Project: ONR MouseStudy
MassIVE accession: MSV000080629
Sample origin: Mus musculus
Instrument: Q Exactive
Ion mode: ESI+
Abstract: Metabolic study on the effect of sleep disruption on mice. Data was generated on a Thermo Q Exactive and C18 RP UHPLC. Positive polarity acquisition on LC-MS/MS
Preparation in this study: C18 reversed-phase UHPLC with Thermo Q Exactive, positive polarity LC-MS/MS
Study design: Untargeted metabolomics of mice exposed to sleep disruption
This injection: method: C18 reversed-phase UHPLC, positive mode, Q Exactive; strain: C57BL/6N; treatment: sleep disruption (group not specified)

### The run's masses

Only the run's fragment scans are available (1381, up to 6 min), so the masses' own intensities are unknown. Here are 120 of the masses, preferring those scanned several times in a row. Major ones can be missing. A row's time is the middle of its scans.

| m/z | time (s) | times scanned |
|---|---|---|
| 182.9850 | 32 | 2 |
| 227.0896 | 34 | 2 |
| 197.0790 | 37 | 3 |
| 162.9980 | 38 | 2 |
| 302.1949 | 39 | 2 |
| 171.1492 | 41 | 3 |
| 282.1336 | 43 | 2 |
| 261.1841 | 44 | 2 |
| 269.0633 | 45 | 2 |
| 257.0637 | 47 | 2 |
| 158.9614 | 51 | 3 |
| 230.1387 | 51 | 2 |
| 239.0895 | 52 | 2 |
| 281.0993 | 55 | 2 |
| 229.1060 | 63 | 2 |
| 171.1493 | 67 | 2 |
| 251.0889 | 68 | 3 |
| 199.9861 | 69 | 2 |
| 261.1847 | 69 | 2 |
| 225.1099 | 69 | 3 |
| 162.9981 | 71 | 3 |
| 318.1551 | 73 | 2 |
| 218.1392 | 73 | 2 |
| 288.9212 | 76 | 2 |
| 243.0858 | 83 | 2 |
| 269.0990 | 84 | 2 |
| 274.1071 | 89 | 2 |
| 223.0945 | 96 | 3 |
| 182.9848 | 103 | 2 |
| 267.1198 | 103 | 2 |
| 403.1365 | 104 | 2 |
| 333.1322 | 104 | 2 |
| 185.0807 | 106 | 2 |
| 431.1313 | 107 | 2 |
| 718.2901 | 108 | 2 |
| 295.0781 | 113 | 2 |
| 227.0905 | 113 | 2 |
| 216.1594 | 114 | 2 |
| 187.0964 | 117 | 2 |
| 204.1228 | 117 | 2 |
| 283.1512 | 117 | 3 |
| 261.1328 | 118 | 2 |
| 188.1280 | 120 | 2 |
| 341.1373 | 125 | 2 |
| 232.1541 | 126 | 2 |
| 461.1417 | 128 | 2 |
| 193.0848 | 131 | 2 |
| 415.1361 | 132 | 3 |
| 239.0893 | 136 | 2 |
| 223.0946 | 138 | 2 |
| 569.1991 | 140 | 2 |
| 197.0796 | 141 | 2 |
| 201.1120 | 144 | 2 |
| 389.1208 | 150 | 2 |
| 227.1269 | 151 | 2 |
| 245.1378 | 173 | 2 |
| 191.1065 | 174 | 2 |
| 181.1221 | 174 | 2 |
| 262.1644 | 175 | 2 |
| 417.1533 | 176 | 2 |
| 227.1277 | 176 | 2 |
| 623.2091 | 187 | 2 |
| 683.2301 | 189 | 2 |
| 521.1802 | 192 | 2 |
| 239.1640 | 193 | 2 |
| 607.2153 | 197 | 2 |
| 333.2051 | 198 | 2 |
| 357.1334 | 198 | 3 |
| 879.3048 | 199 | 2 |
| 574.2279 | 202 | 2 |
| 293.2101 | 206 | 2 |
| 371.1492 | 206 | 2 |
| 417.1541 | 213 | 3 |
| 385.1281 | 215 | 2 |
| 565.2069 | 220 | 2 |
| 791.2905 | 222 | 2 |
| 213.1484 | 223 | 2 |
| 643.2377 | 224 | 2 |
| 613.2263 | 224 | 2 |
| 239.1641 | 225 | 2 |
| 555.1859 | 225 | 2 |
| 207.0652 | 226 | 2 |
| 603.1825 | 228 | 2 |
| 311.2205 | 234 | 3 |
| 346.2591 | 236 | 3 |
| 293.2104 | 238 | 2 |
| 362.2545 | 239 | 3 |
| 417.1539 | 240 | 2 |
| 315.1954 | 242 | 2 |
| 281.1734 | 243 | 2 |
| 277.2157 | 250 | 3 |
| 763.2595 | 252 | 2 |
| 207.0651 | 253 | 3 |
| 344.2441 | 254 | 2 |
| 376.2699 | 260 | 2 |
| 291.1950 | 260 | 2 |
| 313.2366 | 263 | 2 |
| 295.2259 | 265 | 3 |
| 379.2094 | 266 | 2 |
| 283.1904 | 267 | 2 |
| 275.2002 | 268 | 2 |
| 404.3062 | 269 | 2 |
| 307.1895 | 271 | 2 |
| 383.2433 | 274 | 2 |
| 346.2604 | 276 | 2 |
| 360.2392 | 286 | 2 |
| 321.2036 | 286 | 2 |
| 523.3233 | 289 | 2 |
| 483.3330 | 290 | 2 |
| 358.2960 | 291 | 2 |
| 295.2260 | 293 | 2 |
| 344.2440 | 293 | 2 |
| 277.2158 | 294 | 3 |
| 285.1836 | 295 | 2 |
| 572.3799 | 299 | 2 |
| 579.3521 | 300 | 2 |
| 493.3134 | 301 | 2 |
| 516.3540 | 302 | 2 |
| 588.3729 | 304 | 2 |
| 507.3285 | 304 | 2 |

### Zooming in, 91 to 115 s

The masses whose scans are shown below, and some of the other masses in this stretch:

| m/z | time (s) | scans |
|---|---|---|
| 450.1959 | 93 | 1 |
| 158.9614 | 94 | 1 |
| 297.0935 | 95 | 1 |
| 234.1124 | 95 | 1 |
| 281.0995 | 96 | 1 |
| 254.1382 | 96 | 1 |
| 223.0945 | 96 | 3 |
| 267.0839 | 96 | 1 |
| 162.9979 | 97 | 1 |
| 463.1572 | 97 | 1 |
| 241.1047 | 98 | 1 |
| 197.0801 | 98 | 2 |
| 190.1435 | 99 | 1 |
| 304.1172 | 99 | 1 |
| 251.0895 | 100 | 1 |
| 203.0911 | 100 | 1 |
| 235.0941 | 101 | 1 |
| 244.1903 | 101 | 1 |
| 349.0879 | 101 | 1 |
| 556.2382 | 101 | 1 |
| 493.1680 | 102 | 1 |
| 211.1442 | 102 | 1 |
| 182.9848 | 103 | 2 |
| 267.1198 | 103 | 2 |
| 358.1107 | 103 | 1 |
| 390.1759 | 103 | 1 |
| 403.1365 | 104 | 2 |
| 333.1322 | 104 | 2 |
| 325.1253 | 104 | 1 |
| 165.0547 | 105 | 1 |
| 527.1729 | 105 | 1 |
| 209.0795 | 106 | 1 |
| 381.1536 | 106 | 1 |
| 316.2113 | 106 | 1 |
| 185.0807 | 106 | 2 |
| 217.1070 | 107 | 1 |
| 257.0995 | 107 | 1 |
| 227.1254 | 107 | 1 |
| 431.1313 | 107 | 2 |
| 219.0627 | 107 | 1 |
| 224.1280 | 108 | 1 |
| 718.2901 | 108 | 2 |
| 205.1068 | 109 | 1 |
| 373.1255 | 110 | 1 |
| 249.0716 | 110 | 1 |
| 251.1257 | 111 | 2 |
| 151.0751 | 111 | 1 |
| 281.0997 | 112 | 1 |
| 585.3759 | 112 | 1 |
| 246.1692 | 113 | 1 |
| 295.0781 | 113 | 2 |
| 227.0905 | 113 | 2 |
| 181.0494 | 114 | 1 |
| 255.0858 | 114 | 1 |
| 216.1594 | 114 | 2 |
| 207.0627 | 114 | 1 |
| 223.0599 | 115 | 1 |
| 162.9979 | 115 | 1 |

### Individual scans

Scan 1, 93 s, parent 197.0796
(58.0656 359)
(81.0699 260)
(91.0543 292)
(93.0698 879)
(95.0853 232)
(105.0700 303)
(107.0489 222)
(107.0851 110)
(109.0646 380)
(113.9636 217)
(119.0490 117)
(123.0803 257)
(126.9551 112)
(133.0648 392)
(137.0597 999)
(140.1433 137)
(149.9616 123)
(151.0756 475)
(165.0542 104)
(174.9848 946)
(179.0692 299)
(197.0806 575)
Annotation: Likely formula C10H12O4 ([M+H]+, ion C10H13O4+). (p = 0.72).
Fragment ions:
  197.0806 = C10H13O4+ precursor
  179.0692 = C10H11O3+
  165.0542 = C9H9O3+
  151.0756 = C9H11O2+
  137.0597 = C8H9O2+
  133.0648 = C9H9O+
  123.0803 = C8H11O+
  119.0490 = C8H7O+
  109.0646 = C7H9O+
  107.0851 = C8H11+
  107.0489 = C7H7O+
  105.0700 = C8H9+
  95.0853 = C7H11+
  93.0698 = C7H9+
  91.0543 = C7H7+
  81.0699 = C6H9+

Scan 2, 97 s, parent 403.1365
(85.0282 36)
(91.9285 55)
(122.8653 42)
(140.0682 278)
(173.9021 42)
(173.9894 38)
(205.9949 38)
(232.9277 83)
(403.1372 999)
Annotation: Ion formula probably C19H24NaO8+. This scan alone may not settle the call.

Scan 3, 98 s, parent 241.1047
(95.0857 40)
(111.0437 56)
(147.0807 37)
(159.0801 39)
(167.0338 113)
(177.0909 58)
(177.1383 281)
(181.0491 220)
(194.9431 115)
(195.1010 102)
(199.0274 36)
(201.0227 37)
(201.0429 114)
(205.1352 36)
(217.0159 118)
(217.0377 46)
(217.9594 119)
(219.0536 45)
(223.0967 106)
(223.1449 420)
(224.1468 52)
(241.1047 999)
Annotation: Ion formula probably C10H18NaO5+. Another ion of the same compound would help confirm this. Much of the strong signal is not assigned to this ion.

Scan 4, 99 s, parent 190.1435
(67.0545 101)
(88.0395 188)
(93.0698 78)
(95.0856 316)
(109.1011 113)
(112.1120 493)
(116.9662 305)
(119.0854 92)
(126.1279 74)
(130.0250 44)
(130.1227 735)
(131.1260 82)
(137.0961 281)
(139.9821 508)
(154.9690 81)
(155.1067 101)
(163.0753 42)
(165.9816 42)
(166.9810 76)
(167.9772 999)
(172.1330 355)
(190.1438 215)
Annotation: Likely formula C9H19NO3 ([M+H]+, ion C9H20NO3+). (p = 0.95). Likely class: Carboxylic acids and derivatives.
Candidates for C9H19NO3 [M+H]+, with the chance of each:
  CCCCCC(O)C(N)CC(=O)O (in silico): 13%
  something else: 87%
Fragment ions:
  190.1438 = C9H20NO3+ precursor
  172.1330 = C9H18NO2+
  155.1067 = C9H15O2+
  137.0961 = C9H13O+
  130.1227 = C7H16NO+
  126.1279 = C8H16N+
  119.0854 = C9H11+
  112.1120 = C7H14N+
  109.1011 = C8H13+
  95.0856 = C7H11+
  93.0698 = C7H9+
  88.0395 = C3H6NO2+
  67.0545 = C5H7+

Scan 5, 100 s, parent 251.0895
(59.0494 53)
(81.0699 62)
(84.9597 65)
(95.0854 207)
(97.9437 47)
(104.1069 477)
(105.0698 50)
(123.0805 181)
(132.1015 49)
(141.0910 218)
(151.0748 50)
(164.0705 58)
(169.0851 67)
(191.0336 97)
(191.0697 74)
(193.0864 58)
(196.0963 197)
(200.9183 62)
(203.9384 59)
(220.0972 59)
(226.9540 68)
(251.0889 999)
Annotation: Ion formula probably C11H16NaO5+. Another ion of the same compound would help confirm this.

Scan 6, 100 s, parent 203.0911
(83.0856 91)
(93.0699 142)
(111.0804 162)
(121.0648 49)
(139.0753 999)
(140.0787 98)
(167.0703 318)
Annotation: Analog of Azelaic acid (O=C(O)CCCCCCCC(=O)O); mass difference +13.9793, +O -H2. So [M+H]+ of C9H14O5. The formula is firmer than the structure.
Fragment ions:
  167.0703 = C9H11O3+
  139.0753 = C8H11O2+
  121.0648 = C8H9O+
  111.0804 = C7H11O+
  93.0699 = C7H9+
  83.0856 = C6H11+

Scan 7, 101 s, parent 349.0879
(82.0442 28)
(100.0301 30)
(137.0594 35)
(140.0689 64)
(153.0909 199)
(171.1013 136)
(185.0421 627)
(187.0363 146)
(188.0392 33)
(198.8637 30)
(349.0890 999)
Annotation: Likely formula C15H18O8 ([M+Na]+, ion C15H18NaO8+). (p = 0.94).
Candidates for C15H18O8 [M+Na]+, with the chance of each:
  O=C(C=Cc1ccccc1O)OC1OC(CO)C(O)C(O)C1O: 8%
  O=C(O)C=Cc1ccccc1OC1OC(CO)C(O)C(O)C1O: 5%
  O=C(O)C=Cc1ccc(OC2OC(CO)C(O)C(O)C2O)cc1: 5%
  Coumaroyl Hexoside, O=C(C=Cc1ccc(O)cc1)OC1OC(CO)C(O)C(O)C1O: 5%
  something else: 77%
Fragment ions:
  349.0890 = C15H18NaO8+ precursor
  187.0363 = C9H8NaO3+
  185.0421 = C6H10NaO5+
  171.1013 = C9H15O3+
  153.0909 = C9H13O2+
  137.0594 = C8H9O2+

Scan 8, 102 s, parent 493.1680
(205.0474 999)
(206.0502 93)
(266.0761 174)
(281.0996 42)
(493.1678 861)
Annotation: Likely formula C22H30O11 ([M+Na]+, ion C22H30NaO11+). (p = 0.95).
Candidates for C22H30O11 [M+Na]+, with the chance of each:
  COc1cc(C(O)C(CO)Oc2c(OC)cc(C(O)C(O)CO)cc2OC)cc(OC)c1O (in silico): 18%
  something else: 82%
Fragment ions:
  493.1678 = C22H30NaO11+ precursor
  281.0996 = C12H18NaO6+
  266.0761 = C11H15NaO6+•
  205.0474 = C9H10NaO4+

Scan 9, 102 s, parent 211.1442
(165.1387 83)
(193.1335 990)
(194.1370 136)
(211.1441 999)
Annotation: [M+H]+ of C11H18N2O2; best candidate, uncertain: 8-(1H-imidazol-5-yl)octanoic acid, O=C(O)CCCCCCCc1cnc[nH]1. (p = 0.53).
Candidates for C11H18N2O2 [M+H]+, with the chance of each:
  8-(1H-imidazol-5-yl)octanoic acid, O=C(O)CCCCCCCc1cnc[nH]1: 53%
  something else: 47%
Fragment ions:
  211.1441 = C11H19N2O2+ precursor
  193.1335 = C11H17N2O+
  165.1387 = C10H17N2+

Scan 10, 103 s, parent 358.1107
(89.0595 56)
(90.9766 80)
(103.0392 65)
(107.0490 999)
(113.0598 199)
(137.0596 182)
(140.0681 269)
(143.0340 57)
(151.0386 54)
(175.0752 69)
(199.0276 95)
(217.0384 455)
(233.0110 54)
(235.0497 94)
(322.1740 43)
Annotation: Fragments with one fitting formula: 103.0392 C4H7O3+, 89.0595 C4H9O2+. No confident formula. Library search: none.

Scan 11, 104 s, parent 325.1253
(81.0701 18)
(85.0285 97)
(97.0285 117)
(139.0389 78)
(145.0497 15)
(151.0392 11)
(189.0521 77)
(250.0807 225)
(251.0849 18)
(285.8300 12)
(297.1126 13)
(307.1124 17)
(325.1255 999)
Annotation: Ion formula probably C14H22NaO7+. This scan alone may not settle the call. (p = 0.79).
Fragment ions:
  325.1255 = C14H22NaO7+ precursor
  250.0807 = C11H15NaO5+•
  189.0521 = C9H10NaO3+
  151.0392 = C8H7O3+
  145.0497 = C6H9O4+
  139.0389 = C7H7O3+
  97.0285 = C5H5O2+
  85.0285 = C4H5O2+
  81.0701 = C6H9+

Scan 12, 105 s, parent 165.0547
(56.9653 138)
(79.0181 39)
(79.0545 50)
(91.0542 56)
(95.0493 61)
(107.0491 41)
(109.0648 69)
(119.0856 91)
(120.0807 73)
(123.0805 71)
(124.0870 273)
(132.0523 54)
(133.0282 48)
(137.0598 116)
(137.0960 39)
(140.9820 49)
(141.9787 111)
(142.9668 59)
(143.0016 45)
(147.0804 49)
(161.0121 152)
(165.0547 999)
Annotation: Neutral losses: CO to 137.0598, CH4O to 133.0282, C2H2O3 to 91.0542, C3H2O3 to 79.0545. Fragments with one fitting formula: 91.0542 C7H7+, 79.0545 C6H7+, 79.0181 C5H3O+. No confident formula. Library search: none.

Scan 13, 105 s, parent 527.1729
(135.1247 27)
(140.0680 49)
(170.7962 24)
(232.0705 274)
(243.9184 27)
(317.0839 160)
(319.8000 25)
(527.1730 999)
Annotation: Ion formula C22H32NaO13+; adduct and structure open. (p = 0.97).
Candidates for C22H32O13 [M+Na]+, with the chance of each:
  Tinosinen, COc1cc(C=CCO)cc(OC)c1OC1OC(CO)C(O)C(OC2OCC(O)(CO)C2O)C1O: 16%
  COc1cc(C=CCO)cc(OC)c1OC1OC(CO)C(O)C(O)C1OC1OCC(O)(CO)C1O: 9%
  COc1cc(C=CCO)cc(OC)c1OC1OC(CO)C(O)C(OC2OCC(O)(OC)C2O)C1O: 5%
  COc1cc(C=CCO)cc(OC)c1OC1OCC(O)(COC2OC(CO)C(O)C(O)C2O)C1O: 4%
  something else: 66%
Fragment ions:
  527.1730 = C22H32NaO13+ precursor
  317.0839 = C11H18NaO9+
  232.0705 = C11H13NaO4+•

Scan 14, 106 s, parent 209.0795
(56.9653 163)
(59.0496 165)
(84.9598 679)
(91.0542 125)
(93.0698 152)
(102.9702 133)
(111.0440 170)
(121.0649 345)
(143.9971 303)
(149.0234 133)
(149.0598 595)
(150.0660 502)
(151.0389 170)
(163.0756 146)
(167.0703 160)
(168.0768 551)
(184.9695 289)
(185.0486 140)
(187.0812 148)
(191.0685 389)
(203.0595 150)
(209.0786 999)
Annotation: Neutral losses: H2O to 191.0685, C2H2O to 167.0703, C2H4O2 to 149.0598. Fragments with one fitting formula: 93.0698 C7H9+, 91.0542 C7H7+, 59.0496 C3H7O+. No confident formula. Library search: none.

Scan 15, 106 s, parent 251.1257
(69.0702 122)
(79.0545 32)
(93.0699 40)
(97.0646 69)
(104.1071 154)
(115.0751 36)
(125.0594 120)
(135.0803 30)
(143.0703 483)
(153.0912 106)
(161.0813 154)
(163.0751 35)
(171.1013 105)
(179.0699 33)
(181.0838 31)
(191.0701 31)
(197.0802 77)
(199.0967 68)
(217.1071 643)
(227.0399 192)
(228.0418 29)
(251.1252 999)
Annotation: Fragments with one fitting formula: 104.1071 C5H14NO+, 93.0699 C7H9+, 69.0702 C5H9+. No confident formula. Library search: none.

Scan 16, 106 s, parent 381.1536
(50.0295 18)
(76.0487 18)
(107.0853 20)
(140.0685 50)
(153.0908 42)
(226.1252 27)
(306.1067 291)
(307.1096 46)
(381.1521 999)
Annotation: Ion formula probably C19H25O8+. Another ion of the same compound would help confirm this.

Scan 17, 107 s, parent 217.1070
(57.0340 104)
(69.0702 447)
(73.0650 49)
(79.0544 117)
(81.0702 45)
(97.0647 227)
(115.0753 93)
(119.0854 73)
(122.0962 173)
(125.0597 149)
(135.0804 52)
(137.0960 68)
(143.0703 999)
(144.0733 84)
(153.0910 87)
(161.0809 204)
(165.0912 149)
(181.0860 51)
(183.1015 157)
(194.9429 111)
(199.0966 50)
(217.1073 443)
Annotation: Ion formula probably C10H17O5+. (p = 0.59).
Fragment ions:
  217.1073 = C10H17O5+ precursor
  199.0966 = C10H15O4+
  181.0860 = C10H13O3+
  161.0809 = C7H13O4+
  153.0910 = C9H13O2+
  143.0703 = C7H11O3+
  137.0960 = C9H13O+
  135.0804 = C9H11O+
  125.0597 = C7H9O2+
  119.0854 = C9H11+
  115.0753 = C6H11O2+
  97.0647 = C6H9O+
  81.0702 = C6H9+
  79.0544 = C6H7+
  73.0650 = C4H9O+
  69.0702 = C5H9+
  57.0340 = C3H5O+

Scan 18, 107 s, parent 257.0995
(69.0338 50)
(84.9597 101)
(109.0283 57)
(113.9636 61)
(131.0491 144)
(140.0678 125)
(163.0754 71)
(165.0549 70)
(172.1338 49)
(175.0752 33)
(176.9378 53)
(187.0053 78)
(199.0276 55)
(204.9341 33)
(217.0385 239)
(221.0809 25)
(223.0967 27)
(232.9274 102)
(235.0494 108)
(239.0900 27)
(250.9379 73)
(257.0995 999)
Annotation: Neutral losses: H2O to 239.0900. No confident formula. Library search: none.

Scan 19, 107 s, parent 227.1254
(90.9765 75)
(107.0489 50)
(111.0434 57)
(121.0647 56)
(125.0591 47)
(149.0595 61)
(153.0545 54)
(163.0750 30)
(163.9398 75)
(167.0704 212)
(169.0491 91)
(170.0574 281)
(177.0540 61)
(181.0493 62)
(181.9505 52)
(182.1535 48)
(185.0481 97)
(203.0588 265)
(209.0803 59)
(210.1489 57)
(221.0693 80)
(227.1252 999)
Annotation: Ion formula probably C10H20NaO4+. The call may need more than this one scan.

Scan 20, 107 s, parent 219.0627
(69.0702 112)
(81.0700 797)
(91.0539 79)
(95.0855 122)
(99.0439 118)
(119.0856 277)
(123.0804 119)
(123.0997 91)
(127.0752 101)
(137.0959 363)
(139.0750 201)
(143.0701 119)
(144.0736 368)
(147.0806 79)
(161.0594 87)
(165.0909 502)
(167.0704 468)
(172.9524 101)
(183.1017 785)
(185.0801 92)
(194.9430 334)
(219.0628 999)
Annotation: Ion formula C10H12NaO4+; adduct and structure open. Another ion of the same compound would help confirm this.

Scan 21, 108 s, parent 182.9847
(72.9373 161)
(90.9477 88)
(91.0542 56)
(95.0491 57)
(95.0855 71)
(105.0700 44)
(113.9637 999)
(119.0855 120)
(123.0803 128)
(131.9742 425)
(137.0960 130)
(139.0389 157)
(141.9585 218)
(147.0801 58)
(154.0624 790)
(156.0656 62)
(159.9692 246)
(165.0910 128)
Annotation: Likely inorganic or metal-containing ion. This scan alone may not settle the call. (p = 0.78)

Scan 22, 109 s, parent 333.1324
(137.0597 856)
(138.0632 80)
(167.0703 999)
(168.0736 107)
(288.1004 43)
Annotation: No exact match. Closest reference: Epiafzelechin Trimethyl Ether, COc1ccc(C2Oc3cc(OC)cc(OC)c3CC2O)cc1 ([M+H]+ 317.1384), shifted by +15.9949 (+O). Ion C18H21O6+, neutral C18H20O6. Likely change: an extra oxygen (hydroxylated or oxidized form). The scaffold is a hypothesis.
Fragment ions:
  167.0703 = C9H11O3+
  137.0597 = C8H9O2+

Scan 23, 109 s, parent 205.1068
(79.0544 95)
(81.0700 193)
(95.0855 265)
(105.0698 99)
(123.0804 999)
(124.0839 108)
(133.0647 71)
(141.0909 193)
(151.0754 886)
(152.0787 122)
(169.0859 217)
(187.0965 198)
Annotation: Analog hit: Hydroxysebacic acid | O=C(O)CCCCCCC(O)CC(=O)O | [M+H]+ | delta -14.0157 | -CH2. Formula C9H16O5, [M+H]+. The scaffold is a hypothesis.
Fragment ions:
  187.0965 = C9H15O4+
  169.0859 = C9H13O3+
  151.0754 = C9H11O2+
  141.0909 = C8H13O2+
  133.0647 = C9H9O+
  123.0804 = C8H11O+
  105.0698 = C8H9+
  95.0855 = C7H11+
  81.0700 = C6H9+
  79.0544 = C6H7+

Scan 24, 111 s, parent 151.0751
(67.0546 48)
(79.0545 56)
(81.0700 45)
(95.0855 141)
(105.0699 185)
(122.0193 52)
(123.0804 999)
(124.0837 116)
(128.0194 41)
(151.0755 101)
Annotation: Ion formula C9H11O2+; adduct and structure open. (p = 1.00).
Candidates for C9H12O3 [M+H-H2O]+, with the chance of each:
  4-(cyclopenten-1-yl)-4-oxobutanoic acid, O=C(O)CCC(=O)C1=CCCC1: 12%
  3-(4-oxocyclohex-2-en-1-yl)propanoic acid, O=C(O)CCC1C=CC(=O)CC1: 8%
  something else: 80%
Fragment ions:
  151.0755 = C9H11O2+ precursor
  123.0804 = C8H11O+
  105.0699 = C8H9+
  95.0855 = C7H11+
  81.0700 = C6H9+
  79.0545 = C6H7+
  67.0546 = C5H7+

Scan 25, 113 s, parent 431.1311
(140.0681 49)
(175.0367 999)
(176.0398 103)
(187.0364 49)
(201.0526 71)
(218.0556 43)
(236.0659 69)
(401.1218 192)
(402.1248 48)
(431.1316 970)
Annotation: Likely formula C20H24O9 ([M+Na]+, ion C20H24NaO9+). (p = 0.86).
Candidates for C20H24O9 [M+Na]+, with the chance of each:
  COc1cc(C(=O)C(CO)Oc2ccc(C(O)C(O)CO)cc2OC)ccc1O (in silico): 15%
  something else: 85%
Fragment ions:
  431.1316 = C20H24NaO9+ precursor
  401.1218 = C19H22NaO8+
  201.0526 = C10H10NaO3+
  187.0364 = C9H8NaO3+
  175.0367 = C8H8NaO3+

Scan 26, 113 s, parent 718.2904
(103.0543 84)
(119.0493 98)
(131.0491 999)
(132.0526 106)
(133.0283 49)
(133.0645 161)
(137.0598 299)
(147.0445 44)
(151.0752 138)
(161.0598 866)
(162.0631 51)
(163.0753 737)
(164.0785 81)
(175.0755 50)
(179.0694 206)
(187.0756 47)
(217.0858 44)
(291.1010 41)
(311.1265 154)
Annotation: Likely formula C32H44O17 ([M+NH4]+, ion C32H48NO17+). (p = 0.99).
Candidates for C32H44O17 [M+NH4]+, with the chance of each:
  COc1cc(C=CCOC2OC(CO)C(O)C(O)C2O)ccc1OC(CO)C(O)c1ccc(OC2OC(CO)C(O)C(O)C2O)c(OC)c1: 14%
  COc1cc(C=CCO)ccc1OC(CO)C(OC1OC(CO)C(O)C(O)C1O)c1ccc(OC2OC(CO)C(O)C(O)C2O)c(OC)c1 (in silico): 3%
  something else: 83%
Fragment ions:
  311.1265 = C19H19O4+
  291.1010 = C19H15O3+
  217.0858 = C13H13O3+
  187.0756 = C12H11O2+
  179.0694 = C10H11O3+
  175.0755 = C11H11O2+
  163.0753 = C10H11O2+
  161.0598 = C10H9O2+
  151.0752 = C9H11O2+
  147.0445 = C9H7O2+
  137.0598 = C8H9O2+
  133.0645 = C9H9O+
  133.0283 = C8H5O2+
  131.0491 = C9H7O+
  119.0493 = C8H7O+
  103.0543 = C8H7+

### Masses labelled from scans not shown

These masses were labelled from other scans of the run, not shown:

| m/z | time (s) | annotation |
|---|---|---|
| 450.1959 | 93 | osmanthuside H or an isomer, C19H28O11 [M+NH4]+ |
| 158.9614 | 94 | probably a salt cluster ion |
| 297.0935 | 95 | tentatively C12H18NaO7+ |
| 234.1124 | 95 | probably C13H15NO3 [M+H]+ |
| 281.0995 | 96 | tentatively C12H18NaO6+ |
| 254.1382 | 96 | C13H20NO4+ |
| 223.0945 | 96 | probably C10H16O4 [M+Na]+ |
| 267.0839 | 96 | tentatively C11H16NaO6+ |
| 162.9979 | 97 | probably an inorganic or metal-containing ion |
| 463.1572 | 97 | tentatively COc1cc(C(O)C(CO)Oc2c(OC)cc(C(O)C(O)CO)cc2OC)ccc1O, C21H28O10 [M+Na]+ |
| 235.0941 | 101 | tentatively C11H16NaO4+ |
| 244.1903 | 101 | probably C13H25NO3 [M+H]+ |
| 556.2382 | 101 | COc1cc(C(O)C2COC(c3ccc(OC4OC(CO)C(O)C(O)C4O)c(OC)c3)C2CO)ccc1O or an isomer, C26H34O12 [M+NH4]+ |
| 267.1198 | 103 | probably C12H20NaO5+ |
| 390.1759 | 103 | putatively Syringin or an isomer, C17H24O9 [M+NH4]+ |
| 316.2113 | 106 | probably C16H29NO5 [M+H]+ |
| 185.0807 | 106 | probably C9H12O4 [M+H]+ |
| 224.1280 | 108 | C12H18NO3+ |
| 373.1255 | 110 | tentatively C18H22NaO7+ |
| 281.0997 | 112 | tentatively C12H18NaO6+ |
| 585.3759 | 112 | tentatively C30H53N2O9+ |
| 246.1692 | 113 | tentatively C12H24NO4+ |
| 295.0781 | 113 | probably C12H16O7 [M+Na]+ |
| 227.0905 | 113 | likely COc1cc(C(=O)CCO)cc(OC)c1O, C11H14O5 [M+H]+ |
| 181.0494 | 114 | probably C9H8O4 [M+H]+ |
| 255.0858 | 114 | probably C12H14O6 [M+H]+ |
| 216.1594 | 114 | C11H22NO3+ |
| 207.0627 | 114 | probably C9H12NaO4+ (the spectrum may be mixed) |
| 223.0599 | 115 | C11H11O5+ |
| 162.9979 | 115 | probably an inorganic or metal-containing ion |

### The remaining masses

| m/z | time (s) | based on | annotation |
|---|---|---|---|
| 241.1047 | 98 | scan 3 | tentatively C10H18NaO5+ (the spectrum may be mixed) |
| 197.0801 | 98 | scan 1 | probably C10H12O4 [M+H]+ |
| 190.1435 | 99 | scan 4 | probably C9H19NO3 [M+H]+ |
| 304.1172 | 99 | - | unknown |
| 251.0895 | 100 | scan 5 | tentatively C11H16NaO5+ |
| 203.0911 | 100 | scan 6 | probably C9H14O5 [M+H]+ |
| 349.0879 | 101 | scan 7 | probably C15H18O8 [M+Na]+ |
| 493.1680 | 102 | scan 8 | probably C22H30O11 [M+Na]+ |
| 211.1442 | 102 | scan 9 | tentatively 8-(1H-imidazol-5-yl)octanoic acid, C11H18N2O2 [M+H]+ |
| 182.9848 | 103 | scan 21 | probably an inorganic or metal-containing ion |
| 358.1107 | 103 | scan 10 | unknown |
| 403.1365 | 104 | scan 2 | tentatively C19H24NaO8+ |
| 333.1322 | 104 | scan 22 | probably C18H20O6 [M+H]+ |
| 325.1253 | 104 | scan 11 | tentatively C14H22NaO7+ |
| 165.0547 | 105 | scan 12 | unknown |
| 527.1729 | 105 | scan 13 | C22H32NaO13+ |
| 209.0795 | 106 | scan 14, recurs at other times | unknown (perhaps background, or a peak's tail) |
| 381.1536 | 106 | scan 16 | tentatively C19H25O8+ |
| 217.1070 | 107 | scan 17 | tentatively C10H17O5+ |
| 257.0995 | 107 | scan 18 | unknown |
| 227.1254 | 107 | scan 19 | tentatively C10H20NaO4+ |
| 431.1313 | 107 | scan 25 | probably C20H24O9 [M+Na]+ |
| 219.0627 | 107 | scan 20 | probably C10H12NaO4+ |
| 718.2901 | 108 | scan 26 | probably C32H44O17 [M+NH4]+ |
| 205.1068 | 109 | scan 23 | probably C9H16O5 [M+H]+ |
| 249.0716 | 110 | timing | probably [M+Na]+ of the molecule that gives 227.0905 (likely COc1cc(C(=O)CCO)cc(OC)c1O) |
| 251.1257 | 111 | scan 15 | unknown |
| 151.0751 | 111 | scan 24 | C9H11O2+ |

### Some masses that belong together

- At 113 s, 2 masses probably come from one molecule, likely COc1cc(C(=O)CCO)cc(OC)c1O (C11H14O5): 227.0905 [M+H]+ and 249.0716 [M+Na]+.